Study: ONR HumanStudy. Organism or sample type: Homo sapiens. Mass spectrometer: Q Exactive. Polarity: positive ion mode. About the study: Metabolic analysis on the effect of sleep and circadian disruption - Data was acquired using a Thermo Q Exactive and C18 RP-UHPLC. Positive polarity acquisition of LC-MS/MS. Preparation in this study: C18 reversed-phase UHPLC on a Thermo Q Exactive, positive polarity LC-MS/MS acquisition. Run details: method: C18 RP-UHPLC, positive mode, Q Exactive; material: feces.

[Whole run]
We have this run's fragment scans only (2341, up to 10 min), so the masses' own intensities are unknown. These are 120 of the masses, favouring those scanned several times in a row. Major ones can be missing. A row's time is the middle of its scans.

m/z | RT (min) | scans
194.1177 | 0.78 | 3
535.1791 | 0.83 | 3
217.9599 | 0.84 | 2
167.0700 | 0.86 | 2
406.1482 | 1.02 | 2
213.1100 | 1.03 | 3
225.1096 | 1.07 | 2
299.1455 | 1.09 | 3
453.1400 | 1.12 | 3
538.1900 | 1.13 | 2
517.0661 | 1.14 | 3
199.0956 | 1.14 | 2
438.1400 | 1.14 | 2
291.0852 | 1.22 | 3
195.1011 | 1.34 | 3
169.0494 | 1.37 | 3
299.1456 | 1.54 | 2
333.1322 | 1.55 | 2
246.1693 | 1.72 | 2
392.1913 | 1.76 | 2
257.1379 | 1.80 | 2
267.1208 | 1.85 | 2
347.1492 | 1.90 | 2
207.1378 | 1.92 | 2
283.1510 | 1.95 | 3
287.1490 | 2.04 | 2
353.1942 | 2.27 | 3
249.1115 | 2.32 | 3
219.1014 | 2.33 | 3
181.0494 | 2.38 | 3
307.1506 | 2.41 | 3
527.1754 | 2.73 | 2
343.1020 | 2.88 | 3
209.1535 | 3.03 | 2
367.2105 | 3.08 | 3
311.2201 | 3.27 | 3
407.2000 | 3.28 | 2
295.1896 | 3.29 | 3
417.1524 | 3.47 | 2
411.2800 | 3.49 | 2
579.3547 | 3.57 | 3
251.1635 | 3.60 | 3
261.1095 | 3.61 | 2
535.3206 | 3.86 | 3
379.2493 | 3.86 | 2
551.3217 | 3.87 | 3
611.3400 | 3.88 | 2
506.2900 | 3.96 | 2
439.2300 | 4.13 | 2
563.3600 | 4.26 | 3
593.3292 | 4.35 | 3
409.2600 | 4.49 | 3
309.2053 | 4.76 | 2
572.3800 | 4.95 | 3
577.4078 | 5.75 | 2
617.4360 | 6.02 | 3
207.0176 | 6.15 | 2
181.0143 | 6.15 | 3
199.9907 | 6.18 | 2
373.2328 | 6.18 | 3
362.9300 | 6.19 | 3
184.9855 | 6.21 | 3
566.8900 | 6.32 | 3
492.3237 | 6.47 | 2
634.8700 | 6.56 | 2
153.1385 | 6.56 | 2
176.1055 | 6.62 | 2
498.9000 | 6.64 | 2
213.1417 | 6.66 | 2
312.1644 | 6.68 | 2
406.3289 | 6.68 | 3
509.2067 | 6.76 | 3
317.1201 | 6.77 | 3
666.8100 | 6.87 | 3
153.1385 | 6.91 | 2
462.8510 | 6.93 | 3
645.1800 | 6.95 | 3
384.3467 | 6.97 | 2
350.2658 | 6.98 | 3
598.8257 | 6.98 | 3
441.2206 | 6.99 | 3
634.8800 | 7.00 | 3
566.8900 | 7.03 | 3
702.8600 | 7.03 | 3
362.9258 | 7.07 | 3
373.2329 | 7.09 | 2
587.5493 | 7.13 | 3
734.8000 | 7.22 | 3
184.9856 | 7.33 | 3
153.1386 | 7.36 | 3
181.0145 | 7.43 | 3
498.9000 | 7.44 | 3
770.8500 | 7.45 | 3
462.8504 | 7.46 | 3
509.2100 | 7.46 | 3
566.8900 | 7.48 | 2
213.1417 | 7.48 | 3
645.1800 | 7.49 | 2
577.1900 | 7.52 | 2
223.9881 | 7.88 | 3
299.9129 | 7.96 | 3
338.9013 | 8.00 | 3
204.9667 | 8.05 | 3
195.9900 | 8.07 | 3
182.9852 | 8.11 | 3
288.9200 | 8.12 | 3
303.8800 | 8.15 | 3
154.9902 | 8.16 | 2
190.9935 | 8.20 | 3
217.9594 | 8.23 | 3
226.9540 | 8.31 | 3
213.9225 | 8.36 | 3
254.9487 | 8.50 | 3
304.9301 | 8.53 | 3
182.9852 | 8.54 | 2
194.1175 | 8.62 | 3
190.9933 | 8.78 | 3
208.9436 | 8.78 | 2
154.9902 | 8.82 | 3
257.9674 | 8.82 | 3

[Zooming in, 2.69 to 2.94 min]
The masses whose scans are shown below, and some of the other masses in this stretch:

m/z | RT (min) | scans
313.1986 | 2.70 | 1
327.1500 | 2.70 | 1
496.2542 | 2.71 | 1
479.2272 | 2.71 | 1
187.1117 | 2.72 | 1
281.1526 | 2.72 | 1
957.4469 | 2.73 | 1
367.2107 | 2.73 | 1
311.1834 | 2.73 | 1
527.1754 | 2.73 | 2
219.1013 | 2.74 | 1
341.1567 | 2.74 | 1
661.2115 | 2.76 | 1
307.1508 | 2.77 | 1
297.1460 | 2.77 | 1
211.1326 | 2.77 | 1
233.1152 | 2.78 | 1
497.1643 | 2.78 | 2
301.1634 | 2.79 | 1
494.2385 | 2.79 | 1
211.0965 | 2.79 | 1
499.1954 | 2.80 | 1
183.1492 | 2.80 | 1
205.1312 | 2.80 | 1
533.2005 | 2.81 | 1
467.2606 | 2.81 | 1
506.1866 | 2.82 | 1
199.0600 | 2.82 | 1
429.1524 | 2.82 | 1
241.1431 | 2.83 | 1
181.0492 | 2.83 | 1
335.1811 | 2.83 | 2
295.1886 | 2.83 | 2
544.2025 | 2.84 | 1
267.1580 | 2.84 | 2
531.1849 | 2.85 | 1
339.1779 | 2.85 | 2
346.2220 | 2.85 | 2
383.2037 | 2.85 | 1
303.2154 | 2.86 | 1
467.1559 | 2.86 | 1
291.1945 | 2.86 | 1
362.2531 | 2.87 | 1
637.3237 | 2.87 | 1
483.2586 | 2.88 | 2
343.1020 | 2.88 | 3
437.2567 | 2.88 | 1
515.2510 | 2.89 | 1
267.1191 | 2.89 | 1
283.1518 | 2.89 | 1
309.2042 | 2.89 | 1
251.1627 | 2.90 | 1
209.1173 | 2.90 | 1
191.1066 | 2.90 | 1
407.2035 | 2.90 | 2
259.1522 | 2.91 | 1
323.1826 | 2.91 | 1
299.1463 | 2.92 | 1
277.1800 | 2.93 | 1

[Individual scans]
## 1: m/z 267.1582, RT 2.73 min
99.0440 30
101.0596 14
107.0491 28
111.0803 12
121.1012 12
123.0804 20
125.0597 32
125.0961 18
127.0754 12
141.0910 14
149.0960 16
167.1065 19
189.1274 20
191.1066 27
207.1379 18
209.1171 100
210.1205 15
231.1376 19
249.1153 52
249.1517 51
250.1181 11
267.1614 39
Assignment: C15H23O4+; most likely C15H22O4 as [M+H]+. No structure assigned.
Fragment ions: 267.1614 C15H23O4+ (precursor); 231.1376 C15H19O2+ loss of 2 H2O; 209.1171 C12H17O3+ loss of C3H6O; 207.1379 C13H19O2+ loss of C2H4O2; 191.1066 C12H15O2+ loss of C3H8O2; 189.1274 C13H17O+ loss of C2H6O3; 167.1065 C10H15O2+; 141.0910 C8H13O2+; 127.0754 C7H11O2+; 125.0597 C7H9O2+; 111.0803 C7H11O+; 107.0491 C7H7O+; 101.0596 C5H9O2+; 99.0440 C5H7O2+

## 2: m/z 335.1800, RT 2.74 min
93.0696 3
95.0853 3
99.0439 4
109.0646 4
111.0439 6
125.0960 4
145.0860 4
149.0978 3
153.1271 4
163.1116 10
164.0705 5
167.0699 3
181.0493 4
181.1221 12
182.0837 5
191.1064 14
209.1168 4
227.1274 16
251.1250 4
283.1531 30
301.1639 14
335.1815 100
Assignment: Ion formula probably C17H28NaO5+. This scan alone may not settle the call.
Fragment ions: 335.1815 C17H28NaO5+ (precursor); 251.1250 C12H20NaO4+ loss of C5H8O; 209.1168 C12H17O3+; 191.1064 C12H15O2+; 181.1221 C11H17O2+; 181.0493 C9H9O4+; 167.0699 C9H11O3+; 163.1116 C11H15O+; 153.1271 C10H17O+; 145.0860 C7H13O3+; 111.0439 C6H7O2+; 109.0646 C7H9O+; 99.0439 C5H7O2+; 95.0853 C7H11+; 93.0696 C7H9+

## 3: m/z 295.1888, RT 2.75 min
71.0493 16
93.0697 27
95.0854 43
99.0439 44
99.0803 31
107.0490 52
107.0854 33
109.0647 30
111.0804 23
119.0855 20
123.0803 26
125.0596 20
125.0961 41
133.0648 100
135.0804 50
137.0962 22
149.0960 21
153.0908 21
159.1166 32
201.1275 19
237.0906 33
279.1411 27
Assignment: C17H27O4+; most likely C17H26O4 as [M+H]+. No structure assigned.
Fragment ions: 201.1275 C14H17O+; 159.1166 C12H15+; 153.0908 C9H13O2+; 137.0962 C9H13O+; 133.0648 C9H9O+; 125.0596 C7H9O2+; 119.0855 C9H11+; 111.0804 C7H11O+; 109.0647 C7H9O+; 107.0854 C8H11+; 107.0490 C7H7O+; 99.0803 C6H11O+; 99.0439 C5H7O2+; 95.0854 C7H11+; 93.0697 C7H9+; 71.0493 C4H7O+

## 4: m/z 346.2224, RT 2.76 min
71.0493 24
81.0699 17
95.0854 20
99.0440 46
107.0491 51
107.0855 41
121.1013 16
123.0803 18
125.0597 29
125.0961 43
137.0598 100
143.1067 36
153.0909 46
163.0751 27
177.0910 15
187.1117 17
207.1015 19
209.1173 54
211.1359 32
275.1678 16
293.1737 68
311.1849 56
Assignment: Ion formula C17H32NO6+; adduct and structure open.
Fragment ions: 311.1849 C17H27O5+ loss of H2O + NH3; 293.1737 C17H25O4+ loss of 2 H2O + NH3; 187.1117 C13H15O+; 177.0910 C11H13O2+; 163.0751 C10H11O2+; 153.0909 C9H13O2+; 143.1067 C8H15O2+; 137.0598 C8H9O2+; 125.0597 C7H9O2+; 107.0855 C8H11+; 107.0491 C7H7O+; 99.0440 C5H7O2+; 95.0854 C7H11+; 81.0699 C6H9+; 71.0493 C4H7O+

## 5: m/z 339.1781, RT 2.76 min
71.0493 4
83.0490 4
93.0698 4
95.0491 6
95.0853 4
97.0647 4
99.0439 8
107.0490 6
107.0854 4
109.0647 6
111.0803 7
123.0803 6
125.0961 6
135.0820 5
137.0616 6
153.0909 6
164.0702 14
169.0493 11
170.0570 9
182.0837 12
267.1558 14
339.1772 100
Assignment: Ion formula probably C18H27O6+. The call may need more than this one scan.
Chance of each structure for C18H26O6 [M+H]+: bis(3-hydroxy-2,2-dimethylpropyl) benzene-1,4-dicarboxylate, CC(C)(CO)COC(=O)c1ccc(C(=O)OCC(C)(C)CO)cc1: 0.08; bis(5-hydroxypentyl) benzene-1,4-dicarboxylate, O=C(OCCCCCO)c1ccc(C(=O)OCCCCCO)cc1: 0.05; something else: 0.87
Fragment ions: 339.1772 C18H27O6+ (precursor); 169.0493 C8H9O4+; 153.0909 C9H13O2+; 111.0803 C7H11O+; 109.0647 C7H9O+; 107.0854 C8H11+; 107.0490 C7H7O+; 99.0439 C5H7O2+; 97.0647 C6H9O+; 95.0853 C7H11+; 95.0491 C6H7O+; 93.0698 C7H9+; 83.0490 C5H7O+; 71.0493 C4H7O+

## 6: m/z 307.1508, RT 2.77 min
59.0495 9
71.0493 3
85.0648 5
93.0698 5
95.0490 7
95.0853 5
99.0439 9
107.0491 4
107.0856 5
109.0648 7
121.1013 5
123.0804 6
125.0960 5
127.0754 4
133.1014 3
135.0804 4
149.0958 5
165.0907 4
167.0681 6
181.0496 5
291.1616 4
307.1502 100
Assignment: Low-mass fragments fit 133.1014 C10H13+, 107.0856 C8H11+, 93.0698 C7H9+, 59.0495 C3H7O+. Tentative formulas, best first: C17H23O5+, score 0.12.

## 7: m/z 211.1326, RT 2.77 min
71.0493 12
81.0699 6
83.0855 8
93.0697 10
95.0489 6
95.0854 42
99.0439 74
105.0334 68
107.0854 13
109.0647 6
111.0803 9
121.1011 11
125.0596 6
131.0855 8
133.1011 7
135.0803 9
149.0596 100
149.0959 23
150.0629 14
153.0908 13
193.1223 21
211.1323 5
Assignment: Ion formula C12H19O3+; adduct and structure open.
Fragment ions: 211.1323 C12H19O3+ (precursor); 193.1223 C12H17O2+ loss of H2O; 153.0908 C9H13O2+ loss of C3H6O; 149.0596 C9H9O2+; 133.1011 C10H13+ loss of C2H6O3; 131.0855 C10H11+; 125.0596 C7H9O2+ loss of C5H10O; 111.0803 C7H11O+; 109.0647 C7H9O+; 107.0854 C8H11+; 105.0334 C7H5O+; 99.0439 C5H7O2+; 95.0854 C7H11+; 95.0489 C6H7O+; 93.0697 C7H9+; 83.0855 C6H11+; 81.0699 C6H9+; 71.0493 C4H7O+

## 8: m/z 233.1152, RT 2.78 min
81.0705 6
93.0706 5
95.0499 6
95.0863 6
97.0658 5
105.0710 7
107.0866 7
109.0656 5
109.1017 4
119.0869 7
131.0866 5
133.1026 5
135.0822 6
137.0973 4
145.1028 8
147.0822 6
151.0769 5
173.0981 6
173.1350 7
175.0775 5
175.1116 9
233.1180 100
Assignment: C12H18NaO3+; most likely C12H18O3 as [M+Na]+. No structure assigned.
Fragment ions: 175.1116 C12H15O+; 137.0973 C9H13O+ loss of C3H5NaO2; 133.1026 C10H13+; 131.0866 C10H11+; 119.0869 C9H11+; 109.1017 C8H13+; 109.0656 C7H9O+; 107.0866 C8H11+; 105.0710 C8H9+; 97.0658 C6H9O+; 95.0863 C7H11+; 95.0499 C6H7O+; 93.0706 C7H9+; 81.0705 C6H9+

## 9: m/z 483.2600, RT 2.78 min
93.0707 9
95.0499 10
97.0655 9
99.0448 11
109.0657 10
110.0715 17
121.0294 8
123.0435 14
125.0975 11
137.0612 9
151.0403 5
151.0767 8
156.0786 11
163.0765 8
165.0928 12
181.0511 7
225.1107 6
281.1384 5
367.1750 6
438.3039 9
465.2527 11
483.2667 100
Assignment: Mass differences fit H2O to 465.2527. Low-mass fragments fit 93.0707 C7H9+.

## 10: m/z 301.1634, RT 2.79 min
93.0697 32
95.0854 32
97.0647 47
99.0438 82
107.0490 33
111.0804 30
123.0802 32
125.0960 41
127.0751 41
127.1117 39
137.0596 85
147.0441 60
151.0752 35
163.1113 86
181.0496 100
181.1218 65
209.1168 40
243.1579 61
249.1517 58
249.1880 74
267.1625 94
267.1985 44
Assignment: Ion formula probably C15H25O6+. This scan alone may not settle the call.
Fragment ions: 243.1579 C13H23O4+ loss of C2H2O2; 209.1168 C12H17O3+ loss of C3H8O3; 181.1218 C11H17O2+; 163.1113 C11H15O+; 151.0752 C9H11O2+; 147.0441 C9H7O2+; 137.0596 C8H9O2+; 127.1117 C8H15O+; 127.0751 C7H11O2+; 111.0804 C7H11O+; 107.0490 C7H7O+; 99.0438 C5H7O2+; 97.0647 C6H9O+; 95.0854 C7H11+; 93.0697 C7H9+

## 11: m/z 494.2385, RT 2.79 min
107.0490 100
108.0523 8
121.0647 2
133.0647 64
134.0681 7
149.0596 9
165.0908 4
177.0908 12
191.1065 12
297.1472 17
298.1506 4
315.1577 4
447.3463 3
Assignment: Neutral formula C25H32O9 ([M+NH4]+); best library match 1,7-bis(4-hydroxyphenyl)-5-[(2R,3R,4S,5S,6R)-3,4,5-trihydroxy-6-(hydroxymethyl)oxan-2-yl]oxyheptan-3-one, SMILES O=C(CCc1ccc(O)cc1)CC(CCc1ccc(O)cc1)OC1OC(CO)C(O)C(O)C1O. Regioisomers cannot be ruled out by MS2.
Fragment ions: 315.1577 C19H23O4+; 297.1472 C19H21O3+; 191.1065 C12H15O2+; 177.0908 C11H13O2+; 165.0908 C10H13O2+; 149.0596 C9H9O2+; 133.0647 C9H9O+; 121.0647 C8H9O+; 107.0490 C7H7O+

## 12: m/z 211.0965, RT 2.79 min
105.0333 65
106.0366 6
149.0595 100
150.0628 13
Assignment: [M+H]+ of C11H14O4, probably 2-(2-Hydroxyethoxy)ethyl benzoate, O=C(OCCOCCO)c1ccccc1. Class: Benzene and substituted derivatives.
Chance of each structure for C11H14O4 [M+H]+: 2-(2-Hydroxyethoxy)ethyl benzoate, O=C(OCCOCCO)c1ccccc1: 0.76; something else: 0.24
Fragment ions: 149.0595 C9H9O2+ loss of C2H6O2; 105.0333 C7H5O+ benzoyl

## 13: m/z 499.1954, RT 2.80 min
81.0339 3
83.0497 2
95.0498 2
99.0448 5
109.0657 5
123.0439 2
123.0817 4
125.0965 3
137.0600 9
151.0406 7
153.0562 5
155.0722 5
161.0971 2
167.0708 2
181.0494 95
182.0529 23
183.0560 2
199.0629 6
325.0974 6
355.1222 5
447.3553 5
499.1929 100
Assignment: Elutes with scan 11, and the two masses fit one molecule, C25H32O9, as [M+NH4]+ there and [M+Na]+ here. The ion is then C25H32NaO9+.
Fragment ions: 499.1929 C25H32NaO9+ (precursor); 181.0494 C9H9O4+; 137.0600 C8H9O2+; 109.0657 C7H9O+; 99.0448 C5H7O2+

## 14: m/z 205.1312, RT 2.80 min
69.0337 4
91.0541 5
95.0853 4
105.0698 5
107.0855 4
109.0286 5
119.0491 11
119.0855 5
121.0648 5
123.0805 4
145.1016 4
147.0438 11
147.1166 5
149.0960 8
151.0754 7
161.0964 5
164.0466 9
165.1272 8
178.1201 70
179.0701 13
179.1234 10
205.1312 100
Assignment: Ion formula probably C10H18N2NaO+.
Fragment ions: 205.1312 C10H18N2NaO+ (precursor); 178.1201 C9H17NNaO+ loss of HCN; 121.0648 C8H9O+; 119.0855 C9H11+; 107.0855 C8H11+ loss of C2H7N2NaO; 105.0698 C8H9+; 95.0853 C7H11+; 91.0541 C7H7+; 69.0337 C4H5O+

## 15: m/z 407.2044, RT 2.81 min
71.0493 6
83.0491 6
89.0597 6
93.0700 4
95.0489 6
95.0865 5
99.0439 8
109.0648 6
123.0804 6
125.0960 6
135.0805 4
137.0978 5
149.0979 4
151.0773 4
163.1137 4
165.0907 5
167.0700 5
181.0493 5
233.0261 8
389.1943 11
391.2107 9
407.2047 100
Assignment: C20H32NaO7+; most likely C20H32O7 as [M+Na]+. No structure assigned. This scan alone may not settle the call.
Fragment ions: 407.2047 C20H32NaO7+ (precursor); 389.1943 C20H30NaO6+ loss of H2O; 181.0493 C9H9O4+; 167.0700 C9H11O3+; 165.0907 C10H13O2+; 109.0648 C7H9O+; 99.0439 C5H7O2+; 95.0865 C7H11+; 95.0489 C6H7O+; 93.0700 C7H9+; 89.0597 C4H9O2+; 83.0491 C5H7O+; 71.0493 C4H7O+

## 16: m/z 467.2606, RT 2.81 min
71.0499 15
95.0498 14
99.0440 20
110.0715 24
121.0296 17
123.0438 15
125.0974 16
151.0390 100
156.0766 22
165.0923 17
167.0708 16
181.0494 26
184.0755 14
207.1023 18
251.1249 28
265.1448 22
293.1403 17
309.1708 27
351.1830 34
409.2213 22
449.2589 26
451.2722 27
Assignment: Tentative formulas, best first: C25H39O8+, score 0.14.

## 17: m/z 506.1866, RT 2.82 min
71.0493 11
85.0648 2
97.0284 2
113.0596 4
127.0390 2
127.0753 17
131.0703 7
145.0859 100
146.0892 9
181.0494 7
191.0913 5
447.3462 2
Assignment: Tentative formulas, best first: C21H32NO13+, score 0.46.

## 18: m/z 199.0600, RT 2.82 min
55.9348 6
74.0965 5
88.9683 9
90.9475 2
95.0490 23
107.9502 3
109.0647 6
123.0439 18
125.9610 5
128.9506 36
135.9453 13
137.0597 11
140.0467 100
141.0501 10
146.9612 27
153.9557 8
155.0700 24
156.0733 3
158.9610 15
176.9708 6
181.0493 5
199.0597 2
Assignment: Tentatively Syringic acid, COc1cc(C(=O)O)cc(OC)c1O or a related isomer (C9H10O5, [M+H]+). Class: Benzene and substituted derivatives.
Chance of each structure for C9H10O5 [M+H]+: Syringic acid, COc1cc(C(=O)O)cc(OC)c1O: 0.41; 3-Hydroxy-4,5-dimethoxybenzoic acid, COc1cc(C(=O)O)cc(O)c1OC: 0.18; something else: 0.41
Fragment ions: 199.0597 C9H11O5+ (precursor); 181.0493 C9H9O4+ loss of H2O; 155.0700 C8H11O3+ loss of CO2; 137.0597 C8H9O2+ loss of CH2O3; 123.0439 C7H7O2+ loss of C2H4O3; 109.0647 C7H9O+ loss of C2H2O4; 95.0490 C6H7O+

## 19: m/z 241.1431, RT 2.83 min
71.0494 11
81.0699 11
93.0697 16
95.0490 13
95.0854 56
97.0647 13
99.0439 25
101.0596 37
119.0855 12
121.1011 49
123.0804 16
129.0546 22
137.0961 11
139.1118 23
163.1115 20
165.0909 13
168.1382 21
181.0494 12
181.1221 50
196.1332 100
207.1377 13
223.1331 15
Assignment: Ion formula probably C13H21O4+.
Chance of each structure for C13H20O4 [M+H]+: bis(prop-2-enyl) heptanedioate, C=CCOC(=O)CCCCCC(=O)OCC=C: 0.04; C#CCOC(=O)CCCCCCCCC(=O)O (in silico): 0.03; 9-acetyloxynona-2,7-dienyl acetate, CC(=O)OCC=CCCCC=CCOC(C)=O: 0.03; something else: 0.90
Fragment ions: 223.1331 C13H19O3+ loss of H2O; 181.1221 C11H17O2+ loss of C2H4O2; 165.0909 C10H13O2+ loss of C3H8O2; 163.1115 C11H15O+ loss of C2H6O3; 139.1118 C9H15O+; 137.0961 C9H13O+; 129.0546 C6H9O3+; 119.0855 C9H11+; 101.0596 C5H9O2+; 99.0439 C5H7O2+; 97.0647 C6H9O+; 95.0854 C7H11+; 95.0490 C6H7O+; 93.0697 C7H9+; 81.0699 C6H9+; 71.0494 C4H7O+

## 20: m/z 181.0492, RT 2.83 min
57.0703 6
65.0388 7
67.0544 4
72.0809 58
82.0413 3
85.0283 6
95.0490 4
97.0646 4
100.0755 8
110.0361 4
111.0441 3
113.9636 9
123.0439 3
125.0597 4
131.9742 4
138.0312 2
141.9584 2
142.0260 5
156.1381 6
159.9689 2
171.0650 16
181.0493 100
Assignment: Ion formula C9H9O4+; adduct and structure open.

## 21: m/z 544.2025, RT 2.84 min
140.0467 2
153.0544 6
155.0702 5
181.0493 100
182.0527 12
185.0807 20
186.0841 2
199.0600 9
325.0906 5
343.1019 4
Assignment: Tentatively COc1cc(C(=O)OCC2OC(Oc3cc(OC)c(OC)c(OC)c3)C(O)C(O)C2O)cc(OC)c1O or a related isomer (C24H30O13, [M+NH4]+). Class: Tannins.
Chance of each structure for C24H30O13 [M+NH4]+: COc1cc(C(=O)OCC2OC(Oc3cc(OC)c(OC)c(OC)c3)C(O)C(O)C2O)cc(OC)c1O: 0.38; something else: 0.62
Fragment ions: 325.0906 C15H17O8+; 199.0600 C9H11O5+; 185.0807 C9H13O4+; 181.0493 C9H9O4+; 155.0702 C8H11O3+; 153.0544 C8H9O3+

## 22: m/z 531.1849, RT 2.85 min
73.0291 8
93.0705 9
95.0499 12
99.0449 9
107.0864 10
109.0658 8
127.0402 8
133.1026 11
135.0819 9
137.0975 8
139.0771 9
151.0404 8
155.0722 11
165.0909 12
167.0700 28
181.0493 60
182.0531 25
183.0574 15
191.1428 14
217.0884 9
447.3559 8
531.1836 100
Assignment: Ion formula probably C25H32NaO11+.
Fragment ions: 531.1836 C25H32NaO11+ (precursor); 191.1428 C13H19O+; 181.0493 C9H9O4+; 167.0700 C9H11O3+; 165.0909 C10H13O2+; 151.0404 C8H7O3+; 137.0975 C9H13O+; 133.1026 C10H13+; 127.0402 C6H7O3+; 109.0658 C7H9O+; 107.0864 C8H11+; 99.0449 C5H7O2+; 95.0499 C6H7O+; 93.0705 C7H9+; 73.0291 C3H5O2+

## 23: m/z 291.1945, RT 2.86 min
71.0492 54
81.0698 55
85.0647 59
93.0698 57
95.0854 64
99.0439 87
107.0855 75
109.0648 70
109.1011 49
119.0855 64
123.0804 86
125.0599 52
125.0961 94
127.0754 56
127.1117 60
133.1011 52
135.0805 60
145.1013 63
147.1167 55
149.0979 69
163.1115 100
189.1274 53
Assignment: Ion formula C18H27O3+; adduct and structure open.
Fragment ions: 189.1274 C13H17O+; 163.1115 C11H15O+; 147.1167 C11H15+; 145.1013 C11H13+; 133.1011 C10H13+; 127.1117 C8H15O+; 127.0754 C7H11O2+; 125.0599 C7H9O2+; 119.0855 C9H11+; 109.1011 C8H13+; 109.0648 C7H9O+; 107.0855 C8H11+; 99.0439 C5H7O2+; 95.0854 C7H11+; 93.0698 C7H9+; 85.0647 C5H9O+; 81.0698 C6H9+; 71.0492 C4H7O+

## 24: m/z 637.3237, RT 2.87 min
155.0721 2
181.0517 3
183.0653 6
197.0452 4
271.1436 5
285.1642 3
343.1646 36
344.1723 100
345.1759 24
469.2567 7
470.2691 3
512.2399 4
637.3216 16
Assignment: C34H45N4O8+; most likely C17H22N2O4 as [2M+H]+. No structure assigned. This ion alone may not settle the call.
Fragment ions: 637.3216 C34H45N4O8+ (precursor); 343.1646 C19H23N2O4+; 271.1436 C16H19N2O2+

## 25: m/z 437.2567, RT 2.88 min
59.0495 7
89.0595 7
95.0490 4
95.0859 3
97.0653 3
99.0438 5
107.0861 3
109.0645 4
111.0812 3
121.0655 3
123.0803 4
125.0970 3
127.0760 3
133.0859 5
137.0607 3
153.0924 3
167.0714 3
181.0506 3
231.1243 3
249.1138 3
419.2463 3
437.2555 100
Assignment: Mass differences fit H2O to 419.2463. Low-mass fragments fit 153.0924 C9H13O2+, 107.0861 C8H11+, 95.0859 C7H11+, 89.0595 C4H9O2+, 59.0495 C3H7O+. Commonly read as 89.0595 (polyethylene glycol unit), though other structures fit. Tentative formulas, best first: C24H37O7+, score 0.37; C21H41O7S+, score 0.11.

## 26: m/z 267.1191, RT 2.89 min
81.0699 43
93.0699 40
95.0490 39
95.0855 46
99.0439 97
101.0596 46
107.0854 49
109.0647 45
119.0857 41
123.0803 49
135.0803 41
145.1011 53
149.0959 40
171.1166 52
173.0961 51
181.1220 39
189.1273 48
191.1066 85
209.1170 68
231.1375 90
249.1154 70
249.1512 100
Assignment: Low-mass fragments fit 95.0855 C7H11+, 93.0699 C7H9+, 81.0699 C6H9+.

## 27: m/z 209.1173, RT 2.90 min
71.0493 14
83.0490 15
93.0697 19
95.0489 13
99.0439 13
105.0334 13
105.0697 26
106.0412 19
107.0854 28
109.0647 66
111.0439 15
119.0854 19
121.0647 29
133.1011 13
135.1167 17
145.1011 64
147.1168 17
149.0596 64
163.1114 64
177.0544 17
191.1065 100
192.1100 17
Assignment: Ion formula C12H17O3+; adduct and structure open.
Fragment ions: 191.1065 C12H15O2+ loss of H2O; 163.1114 C11H15O+ loss of CH2O2; 149.0596 C9H9O2+ loss of C3H8O; 147.1168 C11H15+ loss of CH2O3; 145.1011 C11H13+ loss of CH2O2 + H2O; 135.1167 C10H15+ loss of C2H2O3; 133.1011 C10H13+ loss of C2H4O3; 121.0647 C8H9O+ loss of C4H8O2; 119.0854 C9H11+ loss of C3H6O3; 111.0439 C6H7O2+ loss of C6H10O; 109.0647 C7H9O+; 107.0854 C8H11+; 105.0697 C8H9+; 105.0334 C7H5O+; 99.0439 C5H7O2+; 95.0489 C6H7O+; 93.0697 C7H9+; 83.0490 C5H7O+; 71.0493 C4H7O+

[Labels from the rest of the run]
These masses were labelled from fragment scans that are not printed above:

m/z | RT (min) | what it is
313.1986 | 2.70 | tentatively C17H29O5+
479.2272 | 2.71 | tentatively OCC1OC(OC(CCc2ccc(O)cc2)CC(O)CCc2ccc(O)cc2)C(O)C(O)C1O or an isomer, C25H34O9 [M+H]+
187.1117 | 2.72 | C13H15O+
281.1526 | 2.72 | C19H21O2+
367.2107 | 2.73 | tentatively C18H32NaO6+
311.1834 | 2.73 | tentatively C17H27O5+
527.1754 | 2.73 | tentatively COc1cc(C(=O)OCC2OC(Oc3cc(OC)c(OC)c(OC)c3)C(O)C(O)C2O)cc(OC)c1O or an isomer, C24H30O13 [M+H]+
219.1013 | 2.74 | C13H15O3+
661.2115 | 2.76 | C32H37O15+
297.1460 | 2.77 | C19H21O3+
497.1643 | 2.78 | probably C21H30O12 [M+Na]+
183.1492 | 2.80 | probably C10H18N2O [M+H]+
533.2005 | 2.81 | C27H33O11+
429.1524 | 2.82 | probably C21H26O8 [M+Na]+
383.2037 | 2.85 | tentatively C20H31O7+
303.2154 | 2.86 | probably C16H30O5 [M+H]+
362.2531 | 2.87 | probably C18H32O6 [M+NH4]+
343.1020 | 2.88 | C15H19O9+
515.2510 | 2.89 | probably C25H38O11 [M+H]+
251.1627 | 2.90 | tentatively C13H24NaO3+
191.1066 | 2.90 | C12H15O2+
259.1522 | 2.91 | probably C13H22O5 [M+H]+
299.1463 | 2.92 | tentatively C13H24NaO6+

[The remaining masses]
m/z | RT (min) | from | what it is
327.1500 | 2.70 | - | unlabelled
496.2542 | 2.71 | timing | probably [M+NH4]+ of the molecule that gives 479.2272 (C25H34O9)
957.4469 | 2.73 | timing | probably [2M+H]+ of the molecule that gives 479.2272 (C25H34O9)
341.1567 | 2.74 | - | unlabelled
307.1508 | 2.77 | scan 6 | unlabelled
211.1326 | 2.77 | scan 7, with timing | probably [M+H]+ of the molecule that gives 233.1152 (C12H18O3)
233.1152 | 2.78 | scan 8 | probably C12H18O3 [M+Na]+
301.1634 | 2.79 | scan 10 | tentatively C15H25O6+
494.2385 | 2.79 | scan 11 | putatively 1,7-bis(4-hydroxyphenyl)-5-[(2R,3R,4S,5S,6R)-3,4,5-trihydroxy-6-(hydroxymethyl)oxan-2-yl]oxyheptan-3-one or an isomer, C25H32O9 [M+NH4]+
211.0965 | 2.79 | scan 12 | likely 2-(2-Hydroxyethoxy)ethyl benzoate, C11H14O4 [M+H]+, usually a lab contaminant
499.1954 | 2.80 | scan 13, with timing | probably [M+Na]+ of the molecule that gives 494.2385 (C25H32O9)
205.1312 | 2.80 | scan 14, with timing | probably [M+Na]+ of the molecule that gives 183.1492 (C10H18N2O)
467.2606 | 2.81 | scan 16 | unlabelled
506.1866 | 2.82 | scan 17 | unlabelled
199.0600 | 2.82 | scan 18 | tentatively Syringic acid or an isomer, C9H10O5 [M+H]+
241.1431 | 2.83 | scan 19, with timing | probably [M+H-H2O]+ of the molecule that gives 259.1522 (C13H22O5)
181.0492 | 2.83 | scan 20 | probably C9H9O4+
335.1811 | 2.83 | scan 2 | tentatively C17H28NaO5+
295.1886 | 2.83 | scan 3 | probably C17H26O4 [M+H]+
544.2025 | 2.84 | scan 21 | tentatively COc1cc(C(=O)OCC2OC(Oc3cc(OC)c(OC)c(OC)c3)C(O)C(O)C2O)cc(OC)c1O or an isomer, C24H30O13 [M+NH4]+
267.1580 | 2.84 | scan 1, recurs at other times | probably C15H22O4 [M+H]+ (perhaps background, or a peak's tail)
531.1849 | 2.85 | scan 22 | tentatively C25H32NaO11+
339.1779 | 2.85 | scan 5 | tentatively C18H27O6+
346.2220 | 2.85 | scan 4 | C17H32NO6+
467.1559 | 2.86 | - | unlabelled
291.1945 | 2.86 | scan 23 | C18H27O3+
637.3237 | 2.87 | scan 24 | probably C17H22N2O4 [2M+H]+
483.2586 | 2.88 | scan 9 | unlabelled
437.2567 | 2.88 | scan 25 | unlabelled
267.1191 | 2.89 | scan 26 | unlabelled
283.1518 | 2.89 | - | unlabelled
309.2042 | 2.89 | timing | probably [M+H-2H2O]+ of the molecule that gives 362.2531 (C18H32O6)
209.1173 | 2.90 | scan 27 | C12H17O3+
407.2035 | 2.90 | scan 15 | probably C20H32O7 [M+Na]+
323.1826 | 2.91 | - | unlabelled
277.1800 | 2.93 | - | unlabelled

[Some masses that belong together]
- At 2.71 min, 3 masses probably come from one molecule, tentatively OCC1OC(OC(CCc2ccc(O)cc2)CC(O)CCc2ccc(O)cc2)C(O)C(O)C1O or an isomer (C25H34O9): 479.2272 [M+H]+, 496.2542 [M+NH4]+ and 957.4469 [2M+H]+.
- At 2.78 min, 2 masses probably come from one molecule, C12H18O3: 233.1152 [M+Na]+ and 211.1326 [M+H]+.
- At 2.79 min, 2 masses probably come from one molecule, putatively 1,7-bis(4-hydroxyphenyl)-5-[(2R,3R,4S,5S,6R)-3,4,5-trihydroxy-6-(hydroxymethyl)oxan-2-yl]oxyheptan-3-one or an isomer (C25H32O9): 494.2385 [M+NH4]+ and 499.1954 [M+Na]+.
- At 2.80 min, 2 masses probably come from one molecule, C10H18N2O: 183.1492 [M+H]+ and 205.1312 [M+Na]+.
- At 2.87 min, 2 masses probably come from one molecule, C18H32O6: 362.2531 [M+NH4]+ and 309.2042 [M+H-2H2O]+.
- At 2.91 min, 2 masses probably come from one molecule, C13H22O5: 259.1522 [M+H]+ and 241.1431 [M+H-H2O]+.